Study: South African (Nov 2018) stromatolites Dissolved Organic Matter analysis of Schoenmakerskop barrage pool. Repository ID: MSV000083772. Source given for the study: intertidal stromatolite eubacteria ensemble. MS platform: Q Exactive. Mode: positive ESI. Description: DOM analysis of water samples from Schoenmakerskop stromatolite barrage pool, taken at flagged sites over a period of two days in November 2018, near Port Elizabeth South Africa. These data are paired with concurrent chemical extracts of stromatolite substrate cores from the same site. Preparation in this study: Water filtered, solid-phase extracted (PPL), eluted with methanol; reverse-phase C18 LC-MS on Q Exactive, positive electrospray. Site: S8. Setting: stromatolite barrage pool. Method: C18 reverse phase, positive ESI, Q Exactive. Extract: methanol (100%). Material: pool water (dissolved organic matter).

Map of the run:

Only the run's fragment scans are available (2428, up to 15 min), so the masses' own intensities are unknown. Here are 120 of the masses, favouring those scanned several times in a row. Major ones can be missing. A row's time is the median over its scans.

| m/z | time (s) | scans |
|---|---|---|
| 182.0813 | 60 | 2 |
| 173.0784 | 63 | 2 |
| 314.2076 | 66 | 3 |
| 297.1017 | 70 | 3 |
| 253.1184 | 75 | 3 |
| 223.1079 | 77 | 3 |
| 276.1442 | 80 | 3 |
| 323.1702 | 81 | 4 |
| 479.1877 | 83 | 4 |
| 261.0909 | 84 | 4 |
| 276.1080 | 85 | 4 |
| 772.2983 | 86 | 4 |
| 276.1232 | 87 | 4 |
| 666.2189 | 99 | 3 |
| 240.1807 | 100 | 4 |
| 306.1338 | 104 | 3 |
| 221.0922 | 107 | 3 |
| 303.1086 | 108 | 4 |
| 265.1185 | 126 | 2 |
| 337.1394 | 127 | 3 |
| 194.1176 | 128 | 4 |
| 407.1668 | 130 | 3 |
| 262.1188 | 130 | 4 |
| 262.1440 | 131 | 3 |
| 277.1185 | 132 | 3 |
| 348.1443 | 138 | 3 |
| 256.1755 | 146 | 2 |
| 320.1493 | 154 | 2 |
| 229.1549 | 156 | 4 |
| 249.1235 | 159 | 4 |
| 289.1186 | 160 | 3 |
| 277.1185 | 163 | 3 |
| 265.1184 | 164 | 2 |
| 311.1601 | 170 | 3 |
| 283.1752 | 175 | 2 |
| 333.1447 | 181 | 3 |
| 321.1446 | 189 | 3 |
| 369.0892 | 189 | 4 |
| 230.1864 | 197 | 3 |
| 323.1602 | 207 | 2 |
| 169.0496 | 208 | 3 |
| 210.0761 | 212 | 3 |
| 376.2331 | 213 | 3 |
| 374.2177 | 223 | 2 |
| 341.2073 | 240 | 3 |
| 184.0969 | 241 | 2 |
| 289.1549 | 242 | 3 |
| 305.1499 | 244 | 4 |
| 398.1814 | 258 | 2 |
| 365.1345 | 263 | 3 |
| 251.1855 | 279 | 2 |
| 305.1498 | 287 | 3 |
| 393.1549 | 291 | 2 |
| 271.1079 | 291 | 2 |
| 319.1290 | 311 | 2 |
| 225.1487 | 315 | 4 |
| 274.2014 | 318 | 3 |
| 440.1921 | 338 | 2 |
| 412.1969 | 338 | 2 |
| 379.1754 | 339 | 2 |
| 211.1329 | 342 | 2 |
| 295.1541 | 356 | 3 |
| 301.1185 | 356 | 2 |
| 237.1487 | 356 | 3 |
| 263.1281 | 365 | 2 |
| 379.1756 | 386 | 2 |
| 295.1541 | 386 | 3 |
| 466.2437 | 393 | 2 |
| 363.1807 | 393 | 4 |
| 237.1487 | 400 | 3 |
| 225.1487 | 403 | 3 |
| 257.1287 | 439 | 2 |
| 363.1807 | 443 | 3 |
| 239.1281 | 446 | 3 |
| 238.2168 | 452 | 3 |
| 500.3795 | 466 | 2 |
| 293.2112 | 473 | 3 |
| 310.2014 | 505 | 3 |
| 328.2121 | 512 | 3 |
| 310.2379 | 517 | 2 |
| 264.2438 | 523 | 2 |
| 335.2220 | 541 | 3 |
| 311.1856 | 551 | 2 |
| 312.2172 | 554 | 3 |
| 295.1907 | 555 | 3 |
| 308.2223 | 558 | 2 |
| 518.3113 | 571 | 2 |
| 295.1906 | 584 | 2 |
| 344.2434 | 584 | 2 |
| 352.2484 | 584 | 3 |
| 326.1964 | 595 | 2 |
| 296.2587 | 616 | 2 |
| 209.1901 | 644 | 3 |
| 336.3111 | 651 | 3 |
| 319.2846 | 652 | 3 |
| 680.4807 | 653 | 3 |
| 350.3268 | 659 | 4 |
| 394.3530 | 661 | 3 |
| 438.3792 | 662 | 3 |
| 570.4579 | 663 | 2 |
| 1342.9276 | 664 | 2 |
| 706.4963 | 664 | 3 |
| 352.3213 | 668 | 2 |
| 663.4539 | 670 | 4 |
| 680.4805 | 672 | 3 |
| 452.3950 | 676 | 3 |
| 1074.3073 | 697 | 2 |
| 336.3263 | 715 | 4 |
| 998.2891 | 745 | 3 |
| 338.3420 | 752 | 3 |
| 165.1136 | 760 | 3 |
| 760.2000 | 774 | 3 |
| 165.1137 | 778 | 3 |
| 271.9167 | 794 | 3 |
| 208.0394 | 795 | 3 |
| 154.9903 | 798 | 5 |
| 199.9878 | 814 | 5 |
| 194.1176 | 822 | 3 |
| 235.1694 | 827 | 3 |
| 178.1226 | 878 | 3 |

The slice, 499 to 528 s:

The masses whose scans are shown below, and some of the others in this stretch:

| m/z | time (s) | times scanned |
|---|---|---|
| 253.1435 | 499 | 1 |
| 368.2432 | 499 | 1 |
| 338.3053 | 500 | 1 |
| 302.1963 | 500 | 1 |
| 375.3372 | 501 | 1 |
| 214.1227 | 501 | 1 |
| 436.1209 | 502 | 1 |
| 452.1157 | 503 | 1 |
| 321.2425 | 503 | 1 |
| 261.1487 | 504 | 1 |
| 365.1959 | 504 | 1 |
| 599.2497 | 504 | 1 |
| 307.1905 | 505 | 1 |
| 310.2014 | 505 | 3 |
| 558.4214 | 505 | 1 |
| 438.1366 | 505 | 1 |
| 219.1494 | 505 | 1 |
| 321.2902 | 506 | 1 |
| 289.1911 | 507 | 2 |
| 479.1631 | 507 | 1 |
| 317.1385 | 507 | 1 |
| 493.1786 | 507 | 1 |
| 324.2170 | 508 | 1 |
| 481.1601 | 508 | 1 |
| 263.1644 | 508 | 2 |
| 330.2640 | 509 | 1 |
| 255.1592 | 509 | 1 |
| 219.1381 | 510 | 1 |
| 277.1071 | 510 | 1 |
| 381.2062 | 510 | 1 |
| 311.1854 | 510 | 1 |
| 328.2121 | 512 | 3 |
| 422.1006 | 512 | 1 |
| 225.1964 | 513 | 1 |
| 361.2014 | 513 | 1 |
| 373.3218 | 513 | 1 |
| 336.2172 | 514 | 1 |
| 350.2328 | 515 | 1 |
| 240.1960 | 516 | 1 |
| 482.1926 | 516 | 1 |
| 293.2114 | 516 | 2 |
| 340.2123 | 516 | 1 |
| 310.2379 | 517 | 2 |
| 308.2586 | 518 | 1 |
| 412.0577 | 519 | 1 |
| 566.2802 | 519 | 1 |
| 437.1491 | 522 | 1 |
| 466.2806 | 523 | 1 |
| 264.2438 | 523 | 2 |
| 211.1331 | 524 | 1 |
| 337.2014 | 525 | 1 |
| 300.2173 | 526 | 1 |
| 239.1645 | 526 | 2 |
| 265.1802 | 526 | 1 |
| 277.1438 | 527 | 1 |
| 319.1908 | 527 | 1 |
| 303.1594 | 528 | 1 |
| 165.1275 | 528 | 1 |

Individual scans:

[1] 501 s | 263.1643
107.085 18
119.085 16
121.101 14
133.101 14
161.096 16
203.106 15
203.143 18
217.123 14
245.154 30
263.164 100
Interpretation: Ion formula C16H23O3+; adduct and structure open.
Peak formulas, by exact mass:
  263.164 C16H23O3+ precursor
  245.154 C16H21O2+ loss of H2O
  217.123 C14H17O2+ loss of C2H6O
  203.143 C14H19O+ loss of C2H4O2
  203.106 C13H15O2+ loss of C3H8O
  161.096 C11H13O+
  119.085 C9H11+
  107.085 C8H11+

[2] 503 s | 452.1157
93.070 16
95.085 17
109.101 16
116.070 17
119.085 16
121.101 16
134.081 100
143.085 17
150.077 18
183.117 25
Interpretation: By mass alone: 150.077 C6H8N5+, 143.085 C11H11+, 134.081 C5H12NO3+, 119.085 C9H11+, 116.070 C5H10NO2+, 109.101 C8H13+, 95.085 C7H11+, 93.070 C7H9+. Candidate ion formulas, none certain: C19H23ClN5O4S+ 0.20. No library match.

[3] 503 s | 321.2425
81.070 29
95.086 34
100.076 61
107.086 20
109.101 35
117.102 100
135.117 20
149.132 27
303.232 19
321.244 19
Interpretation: Likely formula C20H32O3 ([M+H]+, ion C20H33O3+).
Peak formulas, by exact mass:
  321.244 C20H33O3+ precursor
  303.232 C20H31O2+ loss of H2O
  149.132 C11H17+
  135.117 C10H15+
  109.101 C8H13+
  107.086 C8H11+
  95.086 C7H11+
  81.070 C6H9+

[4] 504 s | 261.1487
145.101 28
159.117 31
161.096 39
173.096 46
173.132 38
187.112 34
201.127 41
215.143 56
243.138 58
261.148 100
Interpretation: Ion formula C16H21O3+; adduct and structure open.
Peak formulas, by exact mass:
  261.148 C16H21O3+ precursor
  243.138 C16H19O2+ loss of H2O
  215.143 C15H19O+ loss of CH2O2
  201.127 C14H17O+ loss of C2H4O2
  187.112 C13H15O+ loss of C3H6O2
  173.132 C13H17+ loss of C3H4O3
  173.096 C12H13O+ loss of C4H8O2
  161.096 C11H13O+
  159.117 C12H15+
  145.101 C11H13+

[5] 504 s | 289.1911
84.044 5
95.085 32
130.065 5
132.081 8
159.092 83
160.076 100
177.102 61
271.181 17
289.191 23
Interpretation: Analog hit: Trp-C7:0 | CCCCCCC(=O)NC(Cc1c[nH]c2ccccc12)C(=O)O | [M+H]+ | delta -27.9949 | -CO. Formula C17H24N2O2, [M+H]+. The scaffold is a hypothesis.
Peak formulas, by exact mass:
  289.191 C17H25N2O2+ precursor
  271.181 C17H23N2O+ loss of H2O
  177.102 C10H13N2O+
  160.076 C10H10NO+
  159.092 C10H11N2+
  132.081 C9H10N+
  130.065 C9H8N+
  95.085 C7H11+

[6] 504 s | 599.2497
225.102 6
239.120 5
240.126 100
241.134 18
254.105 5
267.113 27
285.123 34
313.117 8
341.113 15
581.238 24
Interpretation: Likely formula C33H34N4O7 ([M+H]+, ion C33H35N4O7+). Likely class: Tetrapyrroles and derivatives.
Peak formulas, by exact mass:
  581.238 C33H33N4O6+ loss of H2O
  341.113 C18H17N2O5+
  313.117 C17H17N2O4+
  285.123 C16H17N2O3+
  267.113 C16H15N2O2+
  241.134 C15H17N2O+
  240.126 C15H16N2O+•
  225.102 C14H13N2O+
Structure candidates for C33H34N4O7 [M+H]+, most likely first:
  C=CC1=C(C)C(=Cc2[nH]c(C(=O)c3[nH]c(C=C4NC(=O)C(C)=C4CCC(=O)O)c(CCC(=O)O)c3C)c(C)c2C=C)NC1=O (0.07)
  C=CC1=C(C)C(=O)NC1=Cc1[nH]c(C(=O)c2[nH]c(C=C3NC(=O)C(C)=C3CCC(=O)O)c(CCC(=O)O)c2C)c(C=C)c1C (0.07)
  C=CC1=C(C)C(=Cc2[nH]c(C(=O)c3[nH]c(C=C4NC(=O)C(C)=C4C=C)c(C)c3CCC(=O)O)c(CCC(=O)O)c2C)NC1=O (0.03)
  none of these (0.83)

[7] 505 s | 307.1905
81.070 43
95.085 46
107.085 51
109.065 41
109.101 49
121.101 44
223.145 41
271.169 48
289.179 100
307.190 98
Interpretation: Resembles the [M+H-2H2O]+ spectrum of Dihydroartemisinin (CC1CCC2C(C)C(O)OC3OC4(C)CCC1C32OO4, m/z 249.1485); the precursor differs by +C3H6O. That gives C18H27O4+. The formula is firmer than the structure.
Peak formulas, by exact mass:
  307.190 C18H27O4+ precursor
  289.179 C18H25O3+ loss of H2O
  271.169 C18H23O2+ loss of 2 H2O
  109.065 C7H9O+
  107.085 C8H11+
  95.085 C7H11+
  81.070 C6H9+

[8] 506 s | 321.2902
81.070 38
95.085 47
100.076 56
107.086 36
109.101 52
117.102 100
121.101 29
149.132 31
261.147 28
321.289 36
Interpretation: By mass alone: 149.132 C11H17+, 117.102 C5H13N2O+, 109.101 C8H13+, 107.086 C8H11+, 100.076 C5H10NO+, 95.085 C7H11+, 81.070 C6H9+. Candidate ion formulas, none certain: C20H37N2O+ 0.42. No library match.

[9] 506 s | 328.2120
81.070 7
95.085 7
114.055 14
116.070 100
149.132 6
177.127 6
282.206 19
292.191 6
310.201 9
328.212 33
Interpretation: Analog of 3-hydroxyundecanoyl proline (CCCCCCCCC(O)CC(=O)N1CCCC1C(=O)O); mass difference +27.9949, +CO. That gives C17H29NO5 ([M+H]+). The scaffold is a hypothesis.
Peak formulas, by exact mass:
  328.212 C17H30NO5+ precursor
  310.201 C17H28NO4+ loss of H2O
  282.206 C16H28NO3+ loss of CH2O2
  177.127 C12H17O+
  149.132 C11H17+
  116.070 C5H10NO2+
  114.055 C5H8NO2+
  95.085 C7H11+
  81.070 C6H9+

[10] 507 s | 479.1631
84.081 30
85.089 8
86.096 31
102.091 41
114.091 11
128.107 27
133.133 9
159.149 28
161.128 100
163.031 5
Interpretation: By mass alone: 161.128 C7H17N2O2+, 159.149 C8H19N2O+, 133.133 C6H17N2O+, 128.107 C7H14NO+, 114.091 C6H12NO+, 102.091 C5H12NO+, 86.096 C5H12N+, 84.081 C5H10N+. Candidate ion formulas, none certain: C26H27N2O5S+ 0.09. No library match.

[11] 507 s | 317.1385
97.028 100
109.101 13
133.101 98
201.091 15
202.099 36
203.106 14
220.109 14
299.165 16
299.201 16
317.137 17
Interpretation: Ion formula C18H21O5+; adduct and structure open.
Peak formulas, by exact mass:
  317.137 C18H21O5+ precursor
  220.109 C13H16O3+•
  203.106 C13H15O2+
  202.099 C13H14O2+•
  201.091 C13H13O2+
  109.101 C8H13+
  97.028 C5H5O2+

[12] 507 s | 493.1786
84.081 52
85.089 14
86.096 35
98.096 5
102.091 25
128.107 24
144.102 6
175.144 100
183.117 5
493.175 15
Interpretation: By mass alone: 144.102 C7H14NO2+, 128.107 C7H14NO+, 102.091 C5H12NO+, 98.096 C6H12N+, 86.096 C5H12N+, 84.081 C5H10N+. Candidate ion formulas, none certain: C18H29N4O12+ 0.11. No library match.

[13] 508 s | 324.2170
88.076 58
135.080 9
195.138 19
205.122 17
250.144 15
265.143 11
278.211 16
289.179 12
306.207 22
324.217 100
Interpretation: Ion formula C18H30NO4+; adduct and structure open.
Peak formulas, by exact mass:
  324.217 C18H30NO4+ precursor
  306.207 C18H28NO3+ loss of H2O
  289.179 C18H25O3+ loss of H2O + NH3
  278.211 C17H28NO2+ loss of CH2O2
  265.143 C15H21O4+ loss of C3H9N
  250.144 C14H20NO3+ loss of C4H10O
  205.122 C13H17O2+
  195.138 C12H19O2+
  135.080 C9H11O+
  88.076 C4H10NO+

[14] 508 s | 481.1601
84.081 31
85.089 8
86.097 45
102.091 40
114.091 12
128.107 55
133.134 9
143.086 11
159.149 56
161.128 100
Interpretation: By mass alone: 161.128 C7H17N2O2+, 159.149 C8H19N2O+, 143.086 C11H11+, 133.134 C6H17N2O+, 128.107 C7H14NO+, 114.091 C6H12NO+, 102.091 C5H12NO+, 86.097 C5H12N+, 84.081 C5H10N+. Candidate ion formulas, none certain: C25H25N2O8+ 0.16. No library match.

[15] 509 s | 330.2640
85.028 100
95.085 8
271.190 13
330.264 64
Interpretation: Lipid: CAR 11:0 (C18H35NO4, [M+H]+).
Peak formulas, by exact mass:
  330.264 C18H36NO4+ precursor
  271.190 C15H27O4+ loss of C3H9N
  95.085 C7H11+
  85.028 C4H5O2+

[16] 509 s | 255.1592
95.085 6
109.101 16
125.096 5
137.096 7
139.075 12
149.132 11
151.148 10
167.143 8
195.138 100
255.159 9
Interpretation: Ion formula C14H23O4+; adduct and structure open.
Peak formulas, by exact mass:
  255.159 C14H23O4+ precursor
  195.138 C12H19O2+ loss of C2H4O2
  167.143 C11H19O+ loss of C3H4O3
  151.148 C11H19+
  149.132 C11H17+
  139.075 C8H11O2+
  137.096 C9H13O+
  125.096 C8H13O+
  109.101 C8H13+
  95.085 C7H11+

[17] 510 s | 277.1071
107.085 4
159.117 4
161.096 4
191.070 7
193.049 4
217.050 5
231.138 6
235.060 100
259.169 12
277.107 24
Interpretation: Ion formula C15H17O5+; adduct and structure open.
Peak formulas, by exact mass:
  277.107 C15H17O5+ precursor
  235.060 C12H11O5+ loss of C3H6
  217.050 C12H9O4+ loss of C3H8O
  193.049 C10H9O4+ loss of C5H8O
  191.070 C11H11O3+ loss of C4H6O2
  107.085 C8H11+

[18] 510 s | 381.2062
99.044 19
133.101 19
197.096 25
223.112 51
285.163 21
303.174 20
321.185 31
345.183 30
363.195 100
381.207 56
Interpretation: Ion formula C24H29O4+; adduct and structure open.
Peak formulas, by exact mass:
  381.207 C24H29O4+ precursor
  363.195 C24H27O3+ loss of H2O
  321.185 C22H25O2+ loss of C2H4O2
  303.174 C22H23O+ loss of C2H6O3
  285.163 C22H21+
  223.112 C16H15O+
  197.096 C14H13O+
  99.044 C5H7O2+

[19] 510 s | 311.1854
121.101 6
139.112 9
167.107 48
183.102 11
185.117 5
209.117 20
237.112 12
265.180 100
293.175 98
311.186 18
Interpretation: Likely formula C17H26O5 ([M+H]+, ion C17H27O5+). This scan alone may not settle the call.
Peak formulas, by exact mass:
  311.186 C17H27O5+ precursor
  293.175 C17H25O4+ loss of H2O
  265.180 C16H25O3+ loss of CH2O2
  237.112 C13H17O4+ loss of C4H10O
  209.117 C12H17O3+
  185.117 C10H17O3+
  183.102 C10H15O3+
  167.107 C10H15O2+
  139.112 C9H15O+

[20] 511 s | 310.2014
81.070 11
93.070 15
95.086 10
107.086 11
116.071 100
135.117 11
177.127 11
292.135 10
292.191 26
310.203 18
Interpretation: Ion formula C17H28NO4+; adduct and structure open. Likely class: Carboxylic acids and derivatives.
Peak formulas, by exact mass:
  310.203 C17H28NO4+ precursor
  292.191 C17H26NO3+ loss of H2O
  177.127 C12H17O+
  135.117 C10H15+
  116.071 C5H10NO2+
  107.086 C8H11+
  95.086 C7H11+
  93.070 C7H9+
  81.070 C6H9+

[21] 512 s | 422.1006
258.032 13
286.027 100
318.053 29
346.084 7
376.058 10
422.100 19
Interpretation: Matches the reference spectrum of O-Des[2-aminoethyl]-O-carboxymethyl dehydroamlodipine. Formula C20H20ClNO7, ion [M+H]+, structure CCOC(=O)c1c(COCC(=O)O)nc(C)c(C(=O)OC)c1-c1ccccc1Cl.
Peak formulas, by exact mass:
  422.100 C20H21ClNO7+ precursor
  376.058 C18H15ClNO6+ loss of C2H6O
  346.084 C18H17ClNO4+ (*Cc1nc(C)c(C(=O)OC)c(-c2ccccc2Cl)c1C(=O)OCC)
  318.053 C16H13ClNO4+
  286.027 C15H9ClNO3+

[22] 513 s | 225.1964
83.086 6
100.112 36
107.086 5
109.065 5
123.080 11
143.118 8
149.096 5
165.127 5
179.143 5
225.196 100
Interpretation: Tentatively Dicyclohexylurea, O=C(NC1CCCCC1)NC1CCCCC1 (C13H24N2O, [M+H]+).
Peak formulas, by exact mass:
  225.196 C13H25N2O+ precursor
  179.143 C12H19O+ loss of CH6N2
  165.127 C11H17O+ loss of C2H8N2
  143.118 C7H15N2O+ loss of C6H10
  123.080 C8H11O+
  109.065 C7H9O+
  107.086 C8H11+
  100.112 C6H14N+
  83.086 C6H11+
Structure candidates for C13H24N2O [M+H]+, most likely first:
  Dicyclohexylurea, O=C(NC1CCCCC1)NC1CCCCC1 (0.69)
  none of these (0.31)

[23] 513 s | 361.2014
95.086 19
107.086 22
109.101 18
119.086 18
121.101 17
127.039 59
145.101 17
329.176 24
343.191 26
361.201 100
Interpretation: Ion formula C21H29O5+; adduct and structure open.
Peak formulas, by exact mass:
  361.201 C21H29O5+ precursor
  343.191 C21H27O4+ loss of H2O
  329.176 C20H25O4+ loss of CH4O
  145.101 C11H13+
  127.039 C6H7O3+
  119.086 C9H11+
  109.101 C8H13+
  107.086 C8H11+
  95.086 C7H11+

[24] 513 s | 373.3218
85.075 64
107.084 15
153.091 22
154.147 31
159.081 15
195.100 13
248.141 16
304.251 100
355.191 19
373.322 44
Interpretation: By mass alone: 153.091 C9H13O2+. Formula: undetermined. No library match.

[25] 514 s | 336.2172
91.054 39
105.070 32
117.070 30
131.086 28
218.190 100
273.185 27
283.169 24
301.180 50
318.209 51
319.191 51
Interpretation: Likely formula C19H29NO4 ([M+H]+, ion C19H30NO4+).
Peak formulas, by exact mass:
  319.191 C19H27O4+ loss of NH3
  301.180 C19H25O3+ loss of H2O + NH3
  283.169 C19H23O2+ loss of 2 H2O + NH3
  273.185 C18H25O2+ loss of CH5NO2
  218.190 C15H24N+
  131.086 C10H11+
  117.070 C9H9+
  105.070 C8H9+
  91.054 C7H7+

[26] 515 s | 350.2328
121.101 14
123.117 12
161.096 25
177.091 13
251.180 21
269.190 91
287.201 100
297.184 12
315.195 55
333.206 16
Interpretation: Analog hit: Ambrosic acid | C=C(C(=O)O)C1CC2(C)C(=O)CCC23OC1CC3C | [M+NH4]+ | delta +68.0626 | +C5H8. Ion C20H32NO4+, neutral C20H28O4. The scaffold is a hypothesis.
Peak formulas, by exact mass:
  333.206 C20H29O4+ loss of NH3
  315.195 C20H27O3+ loss of H2O + NH3
  297.184 C20H25O2+ loss of 2 H2O + NH3
  287.201 C19H27O2+ loss of CH5NO2
  269.190 C19H25O+
  251.180 C19H23+
  177.091 C11H13O2+
  161.096 C11H13O+

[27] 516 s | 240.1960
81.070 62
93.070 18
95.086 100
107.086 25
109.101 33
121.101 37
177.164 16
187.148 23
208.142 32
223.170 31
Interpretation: Ion formula C14H26NO2+; adduct and structure open.
Peak formulas, by exact mass:
  223.170 C14H23O2+ loss of NH3
  187.148 C14H19+ loss of 2 H2O + NH3
  177.164 C13H21+ loss of CH5NO2
  109.101 C8H13+
  107.086 C8H11+
  95.086 C7H11+
  93.070 C7H9+
  81.070 C6H9+

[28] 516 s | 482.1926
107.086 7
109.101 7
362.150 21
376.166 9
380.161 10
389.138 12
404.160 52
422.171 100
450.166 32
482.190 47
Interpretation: Likely formula C25H27N3O7 ([M+H]+, ion C25H28N3O7+).
Peak formulas, by exact mass:
  482.190 C25H28N3O7+ precursor
  450.166 C24H24N3O6+ loss of CH4O
  422.171 C23H24N3O5+ loss of C2H4O2
  404.160 C23H22N3O4+ loss of C2H6O3
  389.138 C24H21O5+ loss of CH7N3O2
  380.161 C21H22N3O4+
  376.166 C22H22N3O3+
  362.150 C21H20N3O3+
  109.101 C8H13+
  107.086 C8H11+

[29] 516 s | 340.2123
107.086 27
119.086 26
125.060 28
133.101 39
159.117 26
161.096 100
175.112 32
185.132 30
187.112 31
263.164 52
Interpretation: Ion formula C18H30NO5+; adduct and structure open.
Peak formulas, by exact mass:
  263.164 C16H23O3+ loss of C2H7NO2
  187.112 C13H15O+
  185.132 C14H17+
  175.112 C12H15O+
  161.096 C11H13O+
  159.117 C12H15+
  125.060 C7H9O2+
  119.086 C9H11+
  107.086 C8H11+

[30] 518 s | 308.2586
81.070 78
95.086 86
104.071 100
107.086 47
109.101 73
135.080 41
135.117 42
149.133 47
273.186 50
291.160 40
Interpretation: Likely formula C19H33NO2 ([M+H]+, ion C19H34NO2+). Likely class: Prenol lipids.
Peak formulas, by exact mass:
  149.133 C11H17+
  135.117 C10H15+
  135.080 C9H11O+
  109.101 C8H13+
  107.086 C8H11+
  104.071 C4H10NO2+
  95.086 C7H11+
  81.070 C6H9+
Structure candidates for C19H33NO2 [M+H]+, most likely first:
  CC(C)=CCCC(C)=CCCC(C)=CCOC(=O)CCCN (in silico) (0.06)
  CC(C)=CCCC(C)=CCCC(C)=CCOC(=O)NC(C)C (0.04)
  CC(C)=CCCC(C)=CCCC(C)=CCNCCCC(=O)O (in silico) (0.03)
  none of these (0.87)

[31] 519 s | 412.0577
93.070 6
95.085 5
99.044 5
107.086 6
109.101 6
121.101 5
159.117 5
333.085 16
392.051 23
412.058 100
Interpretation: Tentatively Carboxylic acid celecoxib, NS(=O)(=O)c1ccc(-n2nc(C(F)(F)F)cc2-c2ccc(C(=O)O)cc2)cc1 or a related isomer (C17H12F3N3O4S, [M+H]+). This scan alone may not settle the call.
Peak formulas, by exact mass:
  412.058 C17H13F3N3O4S+ precursor
  392.051 C17H12F2N3O4S+ loss of HF
  333.085 C17H12F3N2O2+ loss of HNO2S
  107.086 C8H11+
  99.044 C5H7O2+
  95.085 C7H11+
  93.070 C7H9+
Structure candidates for C17H12F3N3O4S [M+H]+, most likely first:
  Carboxylic acid celecoxib, NS(=O)(=O)c1ccc(-n2nc(C(F)(F)F)cc2-c2ccc(C(=O)O)cc2)cc1 (0.38)
  none of these (0.62)

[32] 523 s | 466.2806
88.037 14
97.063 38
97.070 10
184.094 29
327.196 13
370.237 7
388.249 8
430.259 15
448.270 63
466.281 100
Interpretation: Ion formula probably C25H40NO7+. This spectrum alone may not be enough to confirm it.

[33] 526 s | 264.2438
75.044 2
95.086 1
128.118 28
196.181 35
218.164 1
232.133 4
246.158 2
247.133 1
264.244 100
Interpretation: Likely formula C16H29N3 ([M+H]+, ion C16H30N3+).
Peak formulas, by exact mass:
  264.244 C16H30N3+ precursor
  196.181 C11H22N3+ loss of C5H8
  128.118 C6H14N3+
Structure candidates for C16H29N3 [M+H]+, most likely first:
  1,2,3-tris(3-methylbut-2-enyl)guanidine, CC(C)=CCN=C(NCC=C(C)C)NCC=C(C)C (0.21)
  CC(C)=CCNC(=N)N(CC=C(C)C)CC=C(C)C (in silico) (0.13)
  none of these (0.66)

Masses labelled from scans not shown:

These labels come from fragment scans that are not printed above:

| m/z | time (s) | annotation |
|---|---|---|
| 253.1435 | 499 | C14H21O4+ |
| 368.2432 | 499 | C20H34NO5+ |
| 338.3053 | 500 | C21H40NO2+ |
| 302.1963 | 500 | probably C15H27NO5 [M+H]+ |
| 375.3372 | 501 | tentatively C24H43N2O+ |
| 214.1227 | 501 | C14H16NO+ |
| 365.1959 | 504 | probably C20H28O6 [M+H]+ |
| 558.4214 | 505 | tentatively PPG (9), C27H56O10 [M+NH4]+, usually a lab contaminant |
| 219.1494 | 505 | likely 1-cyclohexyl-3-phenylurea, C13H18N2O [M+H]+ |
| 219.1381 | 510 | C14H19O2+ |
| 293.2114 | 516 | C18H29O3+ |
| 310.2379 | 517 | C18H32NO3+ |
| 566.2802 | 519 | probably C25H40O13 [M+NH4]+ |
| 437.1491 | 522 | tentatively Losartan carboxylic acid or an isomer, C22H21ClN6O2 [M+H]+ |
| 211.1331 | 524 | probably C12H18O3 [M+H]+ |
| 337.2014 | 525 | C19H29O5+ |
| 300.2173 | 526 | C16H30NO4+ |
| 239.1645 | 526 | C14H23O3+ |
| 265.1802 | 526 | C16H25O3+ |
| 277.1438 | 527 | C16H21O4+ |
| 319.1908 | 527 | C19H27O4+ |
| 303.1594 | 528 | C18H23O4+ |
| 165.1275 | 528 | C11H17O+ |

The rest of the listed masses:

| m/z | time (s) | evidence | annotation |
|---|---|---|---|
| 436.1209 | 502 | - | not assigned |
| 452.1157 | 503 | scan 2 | not assigned |
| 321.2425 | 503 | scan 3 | probably C20H32O3 [M+H]+ |
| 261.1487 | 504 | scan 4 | C16H21O3+ |
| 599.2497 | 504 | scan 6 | probably C33H34N4O7 [M+H]+ |
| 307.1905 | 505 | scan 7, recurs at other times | C18H27O4+ (perhaps background, or a peak's tail) |
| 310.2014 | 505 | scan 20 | C17H28NO4+ |
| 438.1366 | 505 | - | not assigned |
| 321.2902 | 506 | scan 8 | not assigned |
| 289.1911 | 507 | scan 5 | probably C17H24N2O2 [M+H]+ |
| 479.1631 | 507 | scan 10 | not assigned |
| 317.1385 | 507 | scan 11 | C18H21O5+ |
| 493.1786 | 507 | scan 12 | not assigned |
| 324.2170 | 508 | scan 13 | C18H30NO4+ |
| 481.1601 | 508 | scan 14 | not assigned |
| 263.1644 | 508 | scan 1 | C16H23O3+ |
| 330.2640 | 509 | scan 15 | CAR 11:0, C18H35NO4 [M+H]+ |
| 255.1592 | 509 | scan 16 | C14H23O4+ |
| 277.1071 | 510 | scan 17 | C15H17O5+ |
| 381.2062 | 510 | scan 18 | C24H29O4+ |
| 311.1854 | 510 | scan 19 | probably C17H26O5 [M+H]+ |
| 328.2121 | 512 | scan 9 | probably C17H29NO5 [M+H]+ |
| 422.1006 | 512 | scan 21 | putatively O-Des[2-aminoethyl]-O-carboxymethyl dehydroamlodipine, C20H20ClNO7 [M+H]+ |
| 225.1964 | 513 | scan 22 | tentatively Dicyclohexylurea, C13H24N2O [M+H]+, usually a lab contaminant |
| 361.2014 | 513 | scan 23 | C21H29O5+ |
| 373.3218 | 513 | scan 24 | not assigned |
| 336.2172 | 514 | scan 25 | probably C19H29NO4 [M+H]+ |
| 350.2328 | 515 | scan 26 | probably C20H28O4 [M+NH4]+ |
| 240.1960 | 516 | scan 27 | C14H26NO2+ |
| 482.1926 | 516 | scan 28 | probably C25H27N3O7 [M+H]+ |
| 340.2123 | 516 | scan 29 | C18H30NO5+ |
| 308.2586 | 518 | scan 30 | probably C19H33NO2 [M+H]+ |
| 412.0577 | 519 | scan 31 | tentatively Carboxylic acid celecoxib or an isomer, C17H12F3N3O4S [M+H]+ |
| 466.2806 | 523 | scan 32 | tentatively C25H40NO7+ |
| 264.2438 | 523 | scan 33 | probably C16H29N3 [M+H]+ |